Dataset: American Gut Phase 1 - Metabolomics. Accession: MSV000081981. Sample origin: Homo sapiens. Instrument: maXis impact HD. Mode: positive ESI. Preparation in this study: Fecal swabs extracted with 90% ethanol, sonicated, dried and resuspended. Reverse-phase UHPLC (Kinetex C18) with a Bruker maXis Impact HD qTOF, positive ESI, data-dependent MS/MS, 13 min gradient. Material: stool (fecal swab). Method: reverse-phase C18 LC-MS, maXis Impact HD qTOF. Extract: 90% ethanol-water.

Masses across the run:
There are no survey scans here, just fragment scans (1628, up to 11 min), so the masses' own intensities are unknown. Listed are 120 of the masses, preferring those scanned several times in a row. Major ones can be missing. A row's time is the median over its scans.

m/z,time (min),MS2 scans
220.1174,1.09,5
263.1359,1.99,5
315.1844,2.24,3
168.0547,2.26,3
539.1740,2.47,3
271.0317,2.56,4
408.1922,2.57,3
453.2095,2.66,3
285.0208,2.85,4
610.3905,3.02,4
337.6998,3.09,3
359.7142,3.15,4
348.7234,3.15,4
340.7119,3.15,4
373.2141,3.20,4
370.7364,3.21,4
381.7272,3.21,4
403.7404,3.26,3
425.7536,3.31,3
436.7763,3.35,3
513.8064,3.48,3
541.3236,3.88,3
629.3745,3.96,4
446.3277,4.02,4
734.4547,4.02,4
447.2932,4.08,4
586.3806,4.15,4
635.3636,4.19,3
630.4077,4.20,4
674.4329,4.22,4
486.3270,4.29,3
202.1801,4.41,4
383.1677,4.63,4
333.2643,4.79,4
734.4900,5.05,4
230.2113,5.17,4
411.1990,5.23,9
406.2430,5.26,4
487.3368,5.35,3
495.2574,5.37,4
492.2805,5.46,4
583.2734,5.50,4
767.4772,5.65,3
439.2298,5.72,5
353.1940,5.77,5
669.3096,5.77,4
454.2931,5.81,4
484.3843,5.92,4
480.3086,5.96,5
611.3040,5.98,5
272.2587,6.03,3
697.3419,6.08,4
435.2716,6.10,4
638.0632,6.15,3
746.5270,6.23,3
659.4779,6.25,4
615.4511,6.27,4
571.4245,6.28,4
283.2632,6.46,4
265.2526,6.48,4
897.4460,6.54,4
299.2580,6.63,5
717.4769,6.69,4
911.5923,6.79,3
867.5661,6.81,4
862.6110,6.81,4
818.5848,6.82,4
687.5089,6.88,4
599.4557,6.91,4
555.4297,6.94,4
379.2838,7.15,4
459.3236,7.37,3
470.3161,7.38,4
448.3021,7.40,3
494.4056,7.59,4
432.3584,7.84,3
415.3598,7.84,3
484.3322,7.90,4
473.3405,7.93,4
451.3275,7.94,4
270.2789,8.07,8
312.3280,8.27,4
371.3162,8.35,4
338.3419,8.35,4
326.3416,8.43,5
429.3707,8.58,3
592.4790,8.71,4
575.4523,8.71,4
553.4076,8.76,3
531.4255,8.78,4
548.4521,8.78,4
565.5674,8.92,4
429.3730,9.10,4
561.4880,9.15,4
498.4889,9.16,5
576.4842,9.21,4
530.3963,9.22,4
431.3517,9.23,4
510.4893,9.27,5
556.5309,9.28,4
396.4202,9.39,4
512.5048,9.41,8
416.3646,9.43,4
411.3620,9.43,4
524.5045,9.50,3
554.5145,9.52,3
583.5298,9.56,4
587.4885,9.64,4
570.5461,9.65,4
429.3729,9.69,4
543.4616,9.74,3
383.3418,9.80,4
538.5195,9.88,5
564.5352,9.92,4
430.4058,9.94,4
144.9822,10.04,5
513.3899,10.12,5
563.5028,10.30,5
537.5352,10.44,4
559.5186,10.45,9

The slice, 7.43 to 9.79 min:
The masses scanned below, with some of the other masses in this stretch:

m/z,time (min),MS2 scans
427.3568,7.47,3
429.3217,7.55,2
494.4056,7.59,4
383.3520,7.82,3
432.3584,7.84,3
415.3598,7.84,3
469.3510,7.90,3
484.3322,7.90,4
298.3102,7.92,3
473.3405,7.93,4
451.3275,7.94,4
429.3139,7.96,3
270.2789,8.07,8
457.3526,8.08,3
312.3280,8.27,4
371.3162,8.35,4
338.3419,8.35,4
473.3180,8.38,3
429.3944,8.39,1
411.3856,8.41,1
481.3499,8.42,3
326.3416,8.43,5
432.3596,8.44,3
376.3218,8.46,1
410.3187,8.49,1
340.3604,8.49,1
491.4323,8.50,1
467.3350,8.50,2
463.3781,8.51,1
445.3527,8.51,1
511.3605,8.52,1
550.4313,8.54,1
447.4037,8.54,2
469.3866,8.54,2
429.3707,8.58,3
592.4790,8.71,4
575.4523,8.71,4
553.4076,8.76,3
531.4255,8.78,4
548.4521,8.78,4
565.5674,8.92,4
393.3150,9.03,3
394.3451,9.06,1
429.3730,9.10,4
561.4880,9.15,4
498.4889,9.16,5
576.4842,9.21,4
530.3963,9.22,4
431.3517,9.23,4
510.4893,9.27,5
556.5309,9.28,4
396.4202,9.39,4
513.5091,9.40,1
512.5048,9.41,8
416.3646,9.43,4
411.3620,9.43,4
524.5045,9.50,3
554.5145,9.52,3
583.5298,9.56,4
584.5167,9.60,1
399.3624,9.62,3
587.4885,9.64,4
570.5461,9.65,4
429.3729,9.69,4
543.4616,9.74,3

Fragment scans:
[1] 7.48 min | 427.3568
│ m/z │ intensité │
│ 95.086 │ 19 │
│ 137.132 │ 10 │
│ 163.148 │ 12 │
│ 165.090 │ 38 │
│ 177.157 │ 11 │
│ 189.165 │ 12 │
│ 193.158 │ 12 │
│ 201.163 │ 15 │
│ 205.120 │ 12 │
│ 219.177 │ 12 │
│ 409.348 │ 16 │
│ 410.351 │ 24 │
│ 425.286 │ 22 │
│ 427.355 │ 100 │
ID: Composition C29H47O2+; not identified further.

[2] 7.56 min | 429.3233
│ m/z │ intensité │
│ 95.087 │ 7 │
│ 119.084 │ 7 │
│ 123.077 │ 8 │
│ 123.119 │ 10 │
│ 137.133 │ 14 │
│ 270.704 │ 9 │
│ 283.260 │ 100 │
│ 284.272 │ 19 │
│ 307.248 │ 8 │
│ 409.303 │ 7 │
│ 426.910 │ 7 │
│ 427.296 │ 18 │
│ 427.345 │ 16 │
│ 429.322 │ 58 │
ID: Tentative composition C24H45O6+. A better scan would help confirm this. Much of the strong signal is not assigned to this ion.

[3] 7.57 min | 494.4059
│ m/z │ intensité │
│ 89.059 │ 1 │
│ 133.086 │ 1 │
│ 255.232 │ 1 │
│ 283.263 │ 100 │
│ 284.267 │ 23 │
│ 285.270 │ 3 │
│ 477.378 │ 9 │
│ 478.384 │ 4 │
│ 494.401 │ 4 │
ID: Composition C26H56NO7+; not identified further. Much of the strong signal is not assigned to this ion.

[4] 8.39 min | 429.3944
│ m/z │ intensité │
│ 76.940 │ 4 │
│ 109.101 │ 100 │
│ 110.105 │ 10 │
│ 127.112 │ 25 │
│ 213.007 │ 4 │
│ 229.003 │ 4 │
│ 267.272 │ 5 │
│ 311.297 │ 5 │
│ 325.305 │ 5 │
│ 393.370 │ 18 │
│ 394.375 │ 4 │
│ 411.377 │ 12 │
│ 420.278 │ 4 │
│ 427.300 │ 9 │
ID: Composition C26H53O4+; not identified further. A better scan would help confirm this.
Annotated peaks:
  109.101 = C8H13+
  127.112 = C8H15O+
  393.370 = C26H49O2+

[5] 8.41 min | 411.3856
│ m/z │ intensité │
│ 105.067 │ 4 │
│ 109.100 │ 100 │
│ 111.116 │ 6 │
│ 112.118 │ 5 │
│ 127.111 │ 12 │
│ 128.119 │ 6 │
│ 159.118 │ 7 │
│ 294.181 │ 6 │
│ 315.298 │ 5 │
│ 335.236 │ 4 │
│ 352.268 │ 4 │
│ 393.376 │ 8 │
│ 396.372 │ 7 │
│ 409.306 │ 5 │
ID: C26H51O3+; most likely C26H50O3 as [M+H]+. No structure assigned. A better scan would help confirm this.
Annotated peaks:
  109.100 = C8H13+
  111.116 = C8H15+
  127.111 = C8H15O+
Chance of each structure for C26H50O3 [M+H]+:
  4-(oxolan-2-yl)butan-2-yl octadecanoate, CCCCCCCCCCCCCCCCCC(=O)OC(C)CCC1CCCO1 13%
  not listed 87%

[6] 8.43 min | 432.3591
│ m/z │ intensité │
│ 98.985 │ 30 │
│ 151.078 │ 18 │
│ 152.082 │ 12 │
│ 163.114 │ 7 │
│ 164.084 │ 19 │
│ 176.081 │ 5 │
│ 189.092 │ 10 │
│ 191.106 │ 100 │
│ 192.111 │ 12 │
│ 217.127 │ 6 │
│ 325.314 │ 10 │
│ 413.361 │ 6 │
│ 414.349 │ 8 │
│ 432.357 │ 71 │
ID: Formula candidates: C26H46N3O2+ 0.41; C24H51NO3P+ 0.19. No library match.

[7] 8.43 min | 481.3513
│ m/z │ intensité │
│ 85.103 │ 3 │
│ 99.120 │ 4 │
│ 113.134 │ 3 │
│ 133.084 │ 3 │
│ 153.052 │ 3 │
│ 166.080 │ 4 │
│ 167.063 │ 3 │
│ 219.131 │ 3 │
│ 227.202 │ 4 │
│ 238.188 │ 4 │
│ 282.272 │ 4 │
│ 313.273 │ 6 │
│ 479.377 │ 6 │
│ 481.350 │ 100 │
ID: Composition C26H50NaO6+; not identified further. Another ion of the same compound would help confirm this.

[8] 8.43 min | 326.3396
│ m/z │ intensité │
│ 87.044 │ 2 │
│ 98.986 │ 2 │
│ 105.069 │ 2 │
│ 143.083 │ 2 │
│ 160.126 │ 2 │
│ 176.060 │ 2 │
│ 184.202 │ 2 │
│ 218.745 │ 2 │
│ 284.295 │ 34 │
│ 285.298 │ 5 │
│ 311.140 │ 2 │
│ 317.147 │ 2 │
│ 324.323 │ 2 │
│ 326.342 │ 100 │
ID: C21H44NO+; most likely C21H43NO as [M+H]+. No structure assigned. A better scan would help confirm this.
Annotated peaks:
  284.295 = C18H38NO+
  326.342 = C21H44NO+ (precursor)
Chance of each structure for C21H43NO [M+H]+:
  N-propyloctadecanamide, CCCCCCCCCCCCCCCCCC(=O)NCCC 11%
  not listed 89%

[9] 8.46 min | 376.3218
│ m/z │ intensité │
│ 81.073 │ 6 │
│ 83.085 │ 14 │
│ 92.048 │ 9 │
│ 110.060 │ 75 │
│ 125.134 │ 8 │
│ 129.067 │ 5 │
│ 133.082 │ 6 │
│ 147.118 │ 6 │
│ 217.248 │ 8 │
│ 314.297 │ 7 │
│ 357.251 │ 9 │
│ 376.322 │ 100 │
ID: [M+H]+ of C24H41NO2; a weak lead is N-(4-Hydroxyphenyl)stearamide, CCCCCCCCCCCCCCCCCC(=O)Nc1ccc(O)cc1 or something close to it.
Annotated peaks:
  83.085 = C6H11+
  110.060 = C6H8NO+
  376.322 = C24H42NO2+ (precursor)

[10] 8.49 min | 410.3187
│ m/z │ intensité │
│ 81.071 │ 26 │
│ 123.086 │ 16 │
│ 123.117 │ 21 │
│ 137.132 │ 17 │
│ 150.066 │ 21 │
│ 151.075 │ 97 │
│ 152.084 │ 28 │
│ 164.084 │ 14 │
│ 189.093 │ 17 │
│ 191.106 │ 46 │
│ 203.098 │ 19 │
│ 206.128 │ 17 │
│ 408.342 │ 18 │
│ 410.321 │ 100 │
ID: Fragments with one fitting formula: 137.132 C10H17+, 123.117 C9H15+. No formula scored well. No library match.

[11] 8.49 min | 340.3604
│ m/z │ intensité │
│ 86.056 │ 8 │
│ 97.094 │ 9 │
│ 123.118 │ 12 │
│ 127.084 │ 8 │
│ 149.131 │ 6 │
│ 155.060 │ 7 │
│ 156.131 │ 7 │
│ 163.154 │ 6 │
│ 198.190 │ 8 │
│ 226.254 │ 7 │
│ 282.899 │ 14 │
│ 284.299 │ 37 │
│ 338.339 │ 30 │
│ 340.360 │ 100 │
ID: No formula scored well. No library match.

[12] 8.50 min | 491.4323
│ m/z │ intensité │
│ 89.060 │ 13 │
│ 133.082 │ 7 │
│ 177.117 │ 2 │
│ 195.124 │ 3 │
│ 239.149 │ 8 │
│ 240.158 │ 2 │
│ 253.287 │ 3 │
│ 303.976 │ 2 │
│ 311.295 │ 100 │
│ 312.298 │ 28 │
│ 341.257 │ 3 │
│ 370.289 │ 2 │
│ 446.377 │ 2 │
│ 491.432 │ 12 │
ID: Composition C28H59O6+; not identified further. A better scan would help confirm this. Much of the strong signal is not assigned to this ion.

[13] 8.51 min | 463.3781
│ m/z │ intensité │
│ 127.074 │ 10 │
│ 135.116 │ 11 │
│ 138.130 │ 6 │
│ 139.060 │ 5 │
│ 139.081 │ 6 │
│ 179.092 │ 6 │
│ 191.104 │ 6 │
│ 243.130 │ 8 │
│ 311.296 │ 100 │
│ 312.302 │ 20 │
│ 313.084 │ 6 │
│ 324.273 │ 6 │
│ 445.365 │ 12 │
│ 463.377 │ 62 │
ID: Tentative composition C29H51O4+.

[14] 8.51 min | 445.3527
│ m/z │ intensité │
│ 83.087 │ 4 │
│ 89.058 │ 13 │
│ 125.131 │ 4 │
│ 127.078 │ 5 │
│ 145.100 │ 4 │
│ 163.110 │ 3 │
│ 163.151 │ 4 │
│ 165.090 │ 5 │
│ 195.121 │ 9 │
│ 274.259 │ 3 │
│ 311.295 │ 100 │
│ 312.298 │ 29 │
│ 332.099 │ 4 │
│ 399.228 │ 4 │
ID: Tentative composition C25H49O6+. A better scan would help confirm this.
Annotated peaks:
  311.295 = C20H39O2+

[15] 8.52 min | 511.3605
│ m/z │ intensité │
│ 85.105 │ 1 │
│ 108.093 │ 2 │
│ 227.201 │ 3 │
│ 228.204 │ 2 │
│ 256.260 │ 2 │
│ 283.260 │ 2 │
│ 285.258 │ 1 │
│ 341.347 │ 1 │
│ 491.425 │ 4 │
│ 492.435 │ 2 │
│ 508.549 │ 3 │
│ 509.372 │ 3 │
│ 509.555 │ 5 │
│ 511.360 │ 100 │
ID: Tentative composition C27H52NaO7+. Another ion of the same compound would help confirm this.

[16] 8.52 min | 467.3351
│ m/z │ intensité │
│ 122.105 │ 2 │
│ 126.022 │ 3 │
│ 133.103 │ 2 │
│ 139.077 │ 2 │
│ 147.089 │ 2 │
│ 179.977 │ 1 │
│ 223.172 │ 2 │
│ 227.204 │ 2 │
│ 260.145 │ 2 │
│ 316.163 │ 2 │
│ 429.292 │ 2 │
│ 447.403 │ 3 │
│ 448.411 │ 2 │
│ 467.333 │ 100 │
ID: Tentative composition C25H48NaO6+. Another ion of the same compound would help confirm this.

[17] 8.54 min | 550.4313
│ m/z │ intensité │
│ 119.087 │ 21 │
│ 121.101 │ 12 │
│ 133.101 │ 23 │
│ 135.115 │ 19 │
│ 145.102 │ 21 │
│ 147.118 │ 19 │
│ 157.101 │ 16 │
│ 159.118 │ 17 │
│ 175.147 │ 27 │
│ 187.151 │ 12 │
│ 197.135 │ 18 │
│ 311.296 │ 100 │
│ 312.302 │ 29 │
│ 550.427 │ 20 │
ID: Fragments with one fitting formula: 157.101 C12H13+, 147.118 C11H15+, 133.101 C10H13+, 121.101 C9H13+. No formula scored well. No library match.

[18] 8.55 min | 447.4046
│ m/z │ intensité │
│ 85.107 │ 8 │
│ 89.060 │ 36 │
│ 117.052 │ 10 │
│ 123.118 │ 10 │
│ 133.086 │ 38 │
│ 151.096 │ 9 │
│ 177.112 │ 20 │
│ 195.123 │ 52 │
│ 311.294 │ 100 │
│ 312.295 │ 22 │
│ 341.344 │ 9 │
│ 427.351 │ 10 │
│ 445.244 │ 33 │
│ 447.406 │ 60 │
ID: Tentative composition C26H55O5+. A better scan would help confirm this.

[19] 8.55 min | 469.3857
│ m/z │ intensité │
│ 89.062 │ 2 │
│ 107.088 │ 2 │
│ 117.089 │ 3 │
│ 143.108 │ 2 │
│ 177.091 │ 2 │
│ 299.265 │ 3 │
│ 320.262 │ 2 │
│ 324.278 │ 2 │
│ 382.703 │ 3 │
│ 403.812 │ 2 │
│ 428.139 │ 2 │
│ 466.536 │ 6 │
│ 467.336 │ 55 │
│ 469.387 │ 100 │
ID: Tentative composition C26H54NaO5+. Another ion of the same compound would help confirm this.

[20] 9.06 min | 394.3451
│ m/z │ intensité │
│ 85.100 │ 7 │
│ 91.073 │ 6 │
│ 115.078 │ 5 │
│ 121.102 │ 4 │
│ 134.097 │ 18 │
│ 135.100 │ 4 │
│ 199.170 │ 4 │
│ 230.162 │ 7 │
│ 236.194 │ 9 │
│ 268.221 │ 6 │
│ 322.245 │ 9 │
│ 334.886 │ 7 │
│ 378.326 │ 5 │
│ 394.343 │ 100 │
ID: Tentative composition C28H44N+. A better scan would help confirm this.

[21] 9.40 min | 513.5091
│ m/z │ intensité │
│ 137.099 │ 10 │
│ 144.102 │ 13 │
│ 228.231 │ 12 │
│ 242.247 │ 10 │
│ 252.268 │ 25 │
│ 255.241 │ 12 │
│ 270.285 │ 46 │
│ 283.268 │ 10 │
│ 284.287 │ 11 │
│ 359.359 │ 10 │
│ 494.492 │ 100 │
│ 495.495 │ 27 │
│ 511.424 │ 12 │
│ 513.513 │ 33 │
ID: Tentative composition C32H66NO3+. The selected precursor is its M+1 isotope peak.

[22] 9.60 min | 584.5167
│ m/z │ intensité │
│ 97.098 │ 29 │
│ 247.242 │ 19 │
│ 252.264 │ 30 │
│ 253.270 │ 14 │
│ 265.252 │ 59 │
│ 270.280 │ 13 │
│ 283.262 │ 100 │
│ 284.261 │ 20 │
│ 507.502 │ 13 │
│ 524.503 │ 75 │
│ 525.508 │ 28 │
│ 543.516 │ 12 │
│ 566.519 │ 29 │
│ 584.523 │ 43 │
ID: No formula scored well. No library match.

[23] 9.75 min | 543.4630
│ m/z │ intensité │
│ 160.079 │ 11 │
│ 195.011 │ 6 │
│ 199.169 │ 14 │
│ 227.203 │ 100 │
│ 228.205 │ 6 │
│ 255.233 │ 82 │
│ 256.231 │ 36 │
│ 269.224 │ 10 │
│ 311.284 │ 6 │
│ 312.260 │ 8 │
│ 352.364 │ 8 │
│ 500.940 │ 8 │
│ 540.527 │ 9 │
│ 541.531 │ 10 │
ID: Tentative composition C32H63O6+. A better scan would help confirm this. Much of the strong signal is not assigned to this ion.

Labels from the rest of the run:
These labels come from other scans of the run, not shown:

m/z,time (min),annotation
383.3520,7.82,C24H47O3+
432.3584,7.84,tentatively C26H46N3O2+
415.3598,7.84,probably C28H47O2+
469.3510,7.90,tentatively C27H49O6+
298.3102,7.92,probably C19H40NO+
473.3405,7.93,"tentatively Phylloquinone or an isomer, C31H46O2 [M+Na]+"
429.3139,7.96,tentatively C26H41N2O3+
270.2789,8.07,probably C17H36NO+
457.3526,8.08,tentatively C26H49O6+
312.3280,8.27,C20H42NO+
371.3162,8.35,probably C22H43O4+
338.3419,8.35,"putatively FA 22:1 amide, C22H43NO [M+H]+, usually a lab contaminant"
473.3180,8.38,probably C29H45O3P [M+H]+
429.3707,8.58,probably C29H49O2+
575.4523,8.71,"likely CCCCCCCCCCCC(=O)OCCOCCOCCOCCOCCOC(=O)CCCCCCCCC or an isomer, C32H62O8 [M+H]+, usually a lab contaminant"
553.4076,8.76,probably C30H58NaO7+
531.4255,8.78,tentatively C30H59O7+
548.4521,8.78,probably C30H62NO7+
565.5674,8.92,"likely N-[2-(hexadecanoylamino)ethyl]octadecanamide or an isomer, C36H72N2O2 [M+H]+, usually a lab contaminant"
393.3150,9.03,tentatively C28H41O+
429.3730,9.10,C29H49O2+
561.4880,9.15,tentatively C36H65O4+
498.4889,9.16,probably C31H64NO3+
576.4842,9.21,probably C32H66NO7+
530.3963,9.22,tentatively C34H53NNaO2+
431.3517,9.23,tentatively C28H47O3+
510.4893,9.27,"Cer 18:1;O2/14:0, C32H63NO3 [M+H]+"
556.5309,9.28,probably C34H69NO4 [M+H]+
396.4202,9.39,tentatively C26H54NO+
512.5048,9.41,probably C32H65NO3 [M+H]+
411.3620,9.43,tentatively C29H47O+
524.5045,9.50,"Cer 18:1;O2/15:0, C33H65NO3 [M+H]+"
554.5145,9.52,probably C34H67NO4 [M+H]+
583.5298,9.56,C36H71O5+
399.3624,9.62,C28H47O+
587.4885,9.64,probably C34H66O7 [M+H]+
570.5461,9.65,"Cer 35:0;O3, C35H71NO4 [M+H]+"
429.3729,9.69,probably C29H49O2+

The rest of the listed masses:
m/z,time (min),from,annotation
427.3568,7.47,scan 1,probably C29H47O2+
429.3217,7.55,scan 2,tentatively C24H45O6+ (the spectrum may be mixed)
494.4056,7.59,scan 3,probably C26H56NO7+ (the spectrum may be mixed)
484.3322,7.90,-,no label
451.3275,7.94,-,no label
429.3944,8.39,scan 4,probably C26H53O4+
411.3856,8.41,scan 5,probably C26H50O3 [M+H]+
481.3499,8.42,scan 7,probably C26H50NaO6+
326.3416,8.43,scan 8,probably C21H43NO [M+H]+
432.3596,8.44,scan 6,no label
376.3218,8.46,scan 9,"tentatively N-(4-Hydroxyphenyl)stearamide or an isomer, C24H41NO2 [M+H]+"
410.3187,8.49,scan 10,no label
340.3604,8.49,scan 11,no label
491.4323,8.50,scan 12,probably C28H59O6+ (the spectrum may be mixed)
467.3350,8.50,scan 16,tentatively C25H48NaO6+
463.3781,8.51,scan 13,tentatively C29H51O4+
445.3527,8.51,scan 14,tentatively C25H49O6+
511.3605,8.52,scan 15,tentatively C27H52NaO7+
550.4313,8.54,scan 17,no label
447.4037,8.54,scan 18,tentatively C26H55O5+
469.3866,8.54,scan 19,tentatively C26H54NaO5+
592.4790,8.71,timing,"probably [M+NH4]+ of the molecule that gives 575.4523 (C32H62O8), usually a lab contaminant"
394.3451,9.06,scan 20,tentatively C28H44N+
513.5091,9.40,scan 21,perhaps an isotope peak of C32H66NO3+
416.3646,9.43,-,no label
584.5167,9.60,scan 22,no label
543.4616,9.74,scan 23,tentatively C32H63O6+ (the spectrum may be mixed)

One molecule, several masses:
- At 8.71 min, 2 masses probably come from one molecule, likely CCCCCCCCCCCC(=O)OCCOCCOCCOCCOCCOC(=O)CCCCCCCCC or an isomer (C32H62O8), usually a lab contaminant: 575.4523 [M+H]+ and 592.4790 [M+NH4]+.